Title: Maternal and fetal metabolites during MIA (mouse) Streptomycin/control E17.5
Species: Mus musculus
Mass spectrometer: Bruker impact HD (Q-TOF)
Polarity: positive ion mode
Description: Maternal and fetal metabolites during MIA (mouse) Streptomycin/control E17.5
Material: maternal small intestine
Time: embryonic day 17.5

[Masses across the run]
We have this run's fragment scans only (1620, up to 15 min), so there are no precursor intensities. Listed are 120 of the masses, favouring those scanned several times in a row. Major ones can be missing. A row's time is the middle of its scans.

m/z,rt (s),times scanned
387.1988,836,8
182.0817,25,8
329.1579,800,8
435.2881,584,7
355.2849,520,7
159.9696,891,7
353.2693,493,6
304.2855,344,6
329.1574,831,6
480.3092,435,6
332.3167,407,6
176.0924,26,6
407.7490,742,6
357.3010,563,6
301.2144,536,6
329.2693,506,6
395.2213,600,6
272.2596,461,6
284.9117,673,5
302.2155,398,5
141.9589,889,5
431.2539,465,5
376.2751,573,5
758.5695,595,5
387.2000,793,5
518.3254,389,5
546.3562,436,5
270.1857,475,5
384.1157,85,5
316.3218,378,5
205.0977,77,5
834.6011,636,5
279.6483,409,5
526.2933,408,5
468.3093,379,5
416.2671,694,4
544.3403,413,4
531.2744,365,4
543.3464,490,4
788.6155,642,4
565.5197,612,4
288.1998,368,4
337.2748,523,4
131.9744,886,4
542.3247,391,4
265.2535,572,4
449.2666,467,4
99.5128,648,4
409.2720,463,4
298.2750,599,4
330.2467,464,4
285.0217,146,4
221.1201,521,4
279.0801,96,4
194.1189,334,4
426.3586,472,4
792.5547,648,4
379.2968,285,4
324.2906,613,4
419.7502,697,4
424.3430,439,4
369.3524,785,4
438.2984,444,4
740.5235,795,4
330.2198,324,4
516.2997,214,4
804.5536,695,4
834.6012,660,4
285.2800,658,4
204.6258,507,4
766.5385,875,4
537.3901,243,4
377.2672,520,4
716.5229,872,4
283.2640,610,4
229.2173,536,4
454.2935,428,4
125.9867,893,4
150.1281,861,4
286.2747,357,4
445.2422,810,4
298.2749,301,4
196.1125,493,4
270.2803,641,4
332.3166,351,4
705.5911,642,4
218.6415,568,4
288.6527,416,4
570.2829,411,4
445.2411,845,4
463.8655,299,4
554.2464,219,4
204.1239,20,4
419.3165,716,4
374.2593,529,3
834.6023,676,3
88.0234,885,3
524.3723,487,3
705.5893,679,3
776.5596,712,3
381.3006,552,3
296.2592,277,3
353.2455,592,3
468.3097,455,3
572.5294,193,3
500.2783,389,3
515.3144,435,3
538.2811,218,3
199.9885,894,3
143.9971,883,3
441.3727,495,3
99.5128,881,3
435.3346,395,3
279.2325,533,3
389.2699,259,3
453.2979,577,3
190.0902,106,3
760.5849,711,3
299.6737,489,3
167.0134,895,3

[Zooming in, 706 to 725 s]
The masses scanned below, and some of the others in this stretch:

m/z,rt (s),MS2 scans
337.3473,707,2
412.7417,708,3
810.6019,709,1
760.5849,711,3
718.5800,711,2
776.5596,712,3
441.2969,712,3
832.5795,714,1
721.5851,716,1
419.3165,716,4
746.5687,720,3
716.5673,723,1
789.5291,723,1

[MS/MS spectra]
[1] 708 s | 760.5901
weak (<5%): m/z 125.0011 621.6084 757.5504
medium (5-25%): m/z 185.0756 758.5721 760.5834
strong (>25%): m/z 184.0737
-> Fragments are those of a phosphatidylcholine. Mass fits PC 34:1, C42H82NO8P, as [M+H]+. Sum composition; the individual chains are not resolved.
Peaks:
  760.5834 C42H83NO8P+ (precursor)
  184.0737 C5H15NO4P+

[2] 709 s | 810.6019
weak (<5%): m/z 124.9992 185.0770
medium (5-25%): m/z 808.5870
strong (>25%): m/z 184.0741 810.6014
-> PC 38:4, C46H84NO8P, [M+H]+; phosphatidylcholine by its class-specific fragments.
Peaks:
  810.6014 C46H85NO8P+ (precursor)
  184.0741 C5H15NO4P+
  124.9992 C2H6O4P+

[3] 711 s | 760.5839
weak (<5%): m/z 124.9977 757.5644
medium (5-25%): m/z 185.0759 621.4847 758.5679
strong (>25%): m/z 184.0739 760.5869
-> Level 3: PC 34:1 | C42H82NO8P | [M+H]+.
Peaks:
  760.5869 C42H83NO8P+ (precursor)
  621.4847 C34H70O7P+ loss of C8H13NO
  184.0739 C5H15NO4P+

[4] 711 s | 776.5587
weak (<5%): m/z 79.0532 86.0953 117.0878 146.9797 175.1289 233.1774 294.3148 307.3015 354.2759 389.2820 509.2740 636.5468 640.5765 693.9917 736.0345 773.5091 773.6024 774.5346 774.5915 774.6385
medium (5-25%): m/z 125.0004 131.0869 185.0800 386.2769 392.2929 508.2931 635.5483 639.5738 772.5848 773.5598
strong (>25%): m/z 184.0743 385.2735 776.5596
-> Ion formula C45H79NO7P+; adduct and structure open. Confidence 1.00. Likely class: Glycerophospholipids.
Peaks:
  776.5596 C45H79NO7P+ (precursor)
  639.5738 C43H75O3+ loss of C2H4NO4P
  392.2929 C20H43NO4P+
  307.3015 C21H39O+
  184.0743 C5H15NO4P+
  125.0004 C2H6O4P+

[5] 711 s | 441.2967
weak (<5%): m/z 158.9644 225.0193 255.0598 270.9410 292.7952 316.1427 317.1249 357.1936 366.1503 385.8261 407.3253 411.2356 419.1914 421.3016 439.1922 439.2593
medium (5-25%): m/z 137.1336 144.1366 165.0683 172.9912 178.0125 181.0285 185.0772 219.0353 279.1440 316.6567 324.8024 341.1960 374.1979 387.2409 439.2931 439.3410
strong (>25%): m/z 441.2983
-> Tentative composition C26H42NaO4+. This scan alone may not settle the call.

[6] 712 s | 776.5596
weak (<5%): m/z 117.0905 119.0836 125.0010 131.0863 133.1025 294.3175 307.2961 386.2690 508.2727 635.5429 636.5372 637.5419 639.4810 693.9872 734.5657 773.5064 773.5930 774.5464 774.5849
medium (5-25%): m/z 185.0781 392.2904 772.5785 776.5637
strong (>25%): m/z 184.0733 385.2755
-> Ion formula C45H79NO7P+; adduct and structure open. Confidence 1.00. Likely class: Glycerophospholipids.
Peaks:
  776.5637 C45H79NO7P+ (precursor)
  636.5372 C42H70NO3+ loss of C3H9O4P
  635.5429 C43H71O3+ loss of C2H8NO4P
  385.2755 C25H37O3+
  184.0733 C5H15NO4P+
  131.0863 C10H11+
  125.0010 C2H6O4P+

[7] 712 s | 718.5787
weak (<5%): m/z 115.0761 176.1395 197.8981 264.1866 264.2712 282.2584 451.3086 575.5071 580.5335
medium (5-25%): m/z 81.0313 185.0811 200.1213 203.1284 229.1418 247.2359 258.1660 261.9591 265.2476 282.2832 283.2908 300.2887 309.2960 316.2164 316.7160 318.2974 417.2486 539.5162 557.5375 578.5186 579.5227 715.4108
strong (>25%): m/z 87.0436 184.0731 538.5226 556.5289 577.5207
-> Lipid: PC O-32:1 (C40H80NO7P, [M+H]+).
Peaks:
  580.5335 C36H70NO4+ loss of C4H11O3P
  577.5207 C37H69O4+
  575.5071 C37H67O4+
  556.5289 C34H70NO4+ loss of C6H11O3P
  538.5226 C34H68NO3+ loss of C6H13O4P
  300.2887 C18H38NO2+
  203.1284 C10H19O4+
  185.0811 C9H13O4+
  184.0731 C5H15NO4P+
  115.0761 C6H11O2+
  87.0436 C4H7O2+

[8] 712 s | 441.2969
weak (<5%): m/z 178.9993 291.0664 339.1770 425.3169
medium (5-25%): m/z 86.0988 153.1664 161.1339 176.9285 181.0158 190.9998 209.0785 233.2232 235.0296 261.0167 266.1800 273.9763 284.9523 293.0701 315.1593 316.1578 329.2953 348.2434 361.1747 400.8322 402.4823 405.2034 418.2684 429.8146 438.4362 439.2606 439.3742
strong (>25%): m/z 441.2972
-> Tentative composition C26H42NaO4+. This scan alone may not settle the call.

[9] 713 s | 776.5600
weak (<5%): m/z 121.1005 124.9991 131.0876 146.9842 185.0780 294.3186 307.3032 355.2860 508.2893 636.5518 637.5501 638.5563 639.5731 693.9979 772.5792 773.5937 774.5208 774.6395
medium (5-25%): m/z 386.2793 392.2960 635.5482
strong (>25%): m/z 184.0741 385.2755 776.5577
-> Ion formula C45H79NO7P+; adduct and structure open. Confidence 1.00.
Peaks:
  776.5577 C45H79NO7P+ (precursor)
  392.2960 C27H38NO+
  385.2755 C25H37O3+
  184.0741 C5H15NO4P+
  124.9991 C2H6O4P+

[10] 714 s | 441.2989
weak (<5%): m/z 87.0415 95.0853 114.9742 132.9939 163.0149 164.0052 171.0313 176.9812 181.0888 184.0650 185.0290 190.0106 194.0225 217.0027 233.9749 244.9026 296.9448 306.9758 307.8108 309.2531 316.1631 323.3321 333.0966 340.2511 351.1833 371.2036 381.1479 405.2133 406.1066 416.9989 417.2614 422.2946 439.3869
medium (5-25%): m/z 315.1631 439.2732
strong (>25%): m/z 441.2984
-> Tentative composition C26H42NaO4+. This scan alone may not settle the call.

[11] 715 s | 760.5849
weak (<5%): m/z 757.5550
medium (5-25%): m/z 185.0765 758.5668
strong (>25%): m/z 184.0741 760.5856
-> PC 34:1, C42H82NO8P, [M+H]+; phosphatidylcholine by its class-specific fragments.
Peaks:
  760.5856 C42H83NO8P+ (precursor)
  184.0741 C5H15NO4P+

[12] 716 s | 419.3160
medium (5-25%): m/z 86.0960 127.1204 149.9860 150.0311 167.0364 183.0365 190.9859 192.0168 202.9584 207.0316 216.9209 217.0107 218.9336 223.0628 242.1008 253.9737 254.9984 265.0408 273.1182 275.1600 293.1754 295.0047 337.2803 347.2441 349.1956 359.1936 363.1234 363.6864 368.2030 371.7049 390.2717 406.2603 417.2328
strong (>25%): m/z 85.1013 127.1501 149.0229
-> Low-mass fragments fit 86.0960 C5H12N+, 85.1013 C6H13+.

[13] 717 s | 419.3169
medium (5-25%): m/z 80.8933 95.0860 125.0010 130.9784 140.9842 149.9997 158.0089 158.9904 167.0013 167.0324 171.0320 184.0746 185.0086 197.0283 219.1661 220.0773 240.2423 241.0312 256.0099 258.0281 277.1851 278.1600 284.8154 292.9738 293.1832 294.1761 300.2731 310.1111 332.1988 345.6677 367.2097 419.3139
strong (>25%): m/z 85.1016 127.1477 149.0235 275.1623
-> Ion formula C26H43O4+; adduct and structure open. Confidence 0.99. Likely class: Benzene and substituted derivatives.
Candidates for C26H42O4 [M+H]+, with the chance of each:
  0.26 Diisononyl phthalate, CC(C)CCCCCCOC(=O)c1ccccc1C(=O)OCCCCCCC(C)C
  0.06 bis(4,5-dimethylheptyl) benzene-1,2-dicarboxylate, CCC(C)C(C)CCCOC(=O)c1ccccc1C(=O)OCCCC(C)C(C)CC
  0.05 Octyl decyl phthalate, CCCCCCCCCCOC(=O)c1ccccc1C(=O)OCCCCCCCC
  0.05 Bis(3,5,5-trimethylhexyl) phthalate, CC(CCOC(=O)c1ccccc1C(=O)OCCC(C)CC(C)(C)C)CC(C)(C)C
  0.04 bis(3,4,4-trimethylhexyl) benzene-1,2-dicarboxylate, CCC(C)(C)C(C)CCOC(=O)c1ccccc1C(=O)OCCC(C)C(C)(C)CC
  0.54 something else
Peaks:
  419.3139 C26H43O4+ (precursor)
  149.0235 C8H5O3+
  127.1477 C9H19+
  95.0860 C7H11+
  85.1016 C6H13+

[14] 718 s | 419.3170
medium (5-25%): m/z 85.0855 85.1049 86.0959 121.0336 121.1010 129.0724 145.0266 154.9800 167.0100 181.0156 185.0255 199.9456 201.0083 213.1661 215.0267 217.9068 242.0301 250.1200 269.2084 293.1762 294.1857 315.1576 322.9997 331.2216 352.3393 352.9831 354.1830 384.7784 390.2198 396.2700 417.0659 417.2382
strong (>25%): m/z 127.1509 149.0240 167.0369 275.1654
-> Low-mass fragments fit 121.1010 C9H13+, 86.0959 C5H12N+.

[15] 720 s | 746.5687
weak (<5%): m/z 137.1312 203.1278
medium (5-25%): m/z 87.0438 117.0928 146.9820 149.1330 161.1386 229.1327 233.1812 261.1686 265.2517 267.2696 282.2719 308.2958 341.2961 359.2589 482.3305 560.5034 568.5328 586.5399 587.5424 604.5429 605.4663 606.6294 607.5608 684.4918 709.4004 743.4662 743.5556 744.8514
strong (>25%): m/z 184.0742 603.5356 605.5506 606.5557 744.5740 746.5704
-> Ion formula C41H81NO8P+; adduct and structure open. Confidence 0.97.
Peaks:
  746.5704 C41H81NO8P+ (precursor)
  605.5506 C39H73O4+ loss of C2H8NO4P
  604.5429 C35H75NO4P+ loss of C6H6O4
  603.5356 C39H71O4+
  587.5424 C39H71O3+
  586.5399 C35H72NO5+ loss of C6H9O3P
  568.5328 C35H70NO4+ loss of C6H11O4P
  560.5034 C36H66NO3+
  359.2589 C23H35O3+
  308.2958 C20H38NO+
  267.2696 C18H35O+
  265.2517 C18H33O+
  203.1278 C10H19O4+
  184.0742 C5H15NO4P+
  149.1330 C11H17+
  87.0438 C4H7O2+

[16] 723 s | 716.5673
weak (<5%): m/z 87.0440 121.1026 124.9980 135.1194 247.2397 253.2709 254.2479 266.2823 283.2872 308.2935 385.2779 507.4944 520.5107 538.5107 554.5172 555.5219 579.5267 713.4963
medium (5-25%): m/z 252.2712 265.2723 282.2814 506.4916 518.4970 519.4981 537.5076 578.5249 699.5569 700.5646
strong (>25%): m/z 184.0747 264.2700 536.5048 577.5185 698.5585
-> Tentative: HexCer 34:1;O3 (C40H77NO9, [M+H]+).
Peaks:
  536.5048 C34H66NO3+ loss of C6H12O6
  506.4916 C33H64NO2+
  264.2700 C18H34N+

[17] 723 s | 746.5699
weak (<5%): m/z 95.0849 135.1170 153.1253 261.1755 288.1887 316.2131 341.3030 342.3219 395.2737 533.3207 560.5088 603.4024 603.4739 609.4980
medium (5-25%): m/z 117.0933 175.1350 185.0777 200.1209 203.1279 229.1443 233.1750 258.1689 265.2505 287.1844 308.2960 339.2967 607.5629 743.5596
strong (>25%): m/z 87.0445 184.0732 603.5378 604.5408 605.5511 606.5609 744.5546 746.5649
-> Ion formula C41H81NO8P+; adduct and structure open. Confidence 0.99. Likely class: Glycerophospholipids.
Peaks:
  746.5649 C41H81NO8P+ (precursor)
  606.5609 C35H77NO4P+ loss of C6H4O4
  605.5511 C39H73O4+ loss of C2H8NO4P
  604.5408 C35H75NO4P+ loss of C6H6O4
  603.5378 C39H71O4+
  603.4739 C34H68O6P+ loss of C7H13NO2
  603.4024 C32H60O8P+ loss of C9H21N
  395.2737 C30H35+
  308.2960 C20H38NO+
  287.1844 C15H27O5+
  233.1750 C12H25O4+
  229.1443 C12H21O4+
  203.1279 C10H19O4+
  184.0732 C5H15NO4P+
  135.1170 C10H15+
  87.0445 C4H7O2+

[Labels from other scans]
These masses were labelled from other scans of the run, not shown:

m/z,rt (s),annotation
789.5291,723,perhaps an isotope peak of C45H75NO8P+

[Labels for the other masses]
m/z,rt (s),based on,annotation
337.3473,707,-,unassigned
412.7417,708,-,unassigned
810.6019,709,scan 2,"PC 38:4, C46H84NO8P [M+H]+"
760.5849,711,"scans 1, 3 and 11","PC 34:1, C42H82NO8P [M+H]+"
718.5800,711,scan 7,"PC O-32:1, C40H80NO7P [M+H]+"
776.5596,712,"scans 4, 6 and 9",C45H79NO7P+
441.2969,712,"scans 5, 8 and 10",tentatively C26H42NaO4+
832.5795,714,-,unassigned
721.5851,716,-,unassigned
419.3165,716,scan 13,C26H43O4+
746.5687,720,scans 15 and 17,C41H81NO8P+
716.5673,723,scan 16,"tentatively HexCer 34:1;O3 or an isomer, C40H77NO9 [M+H]+"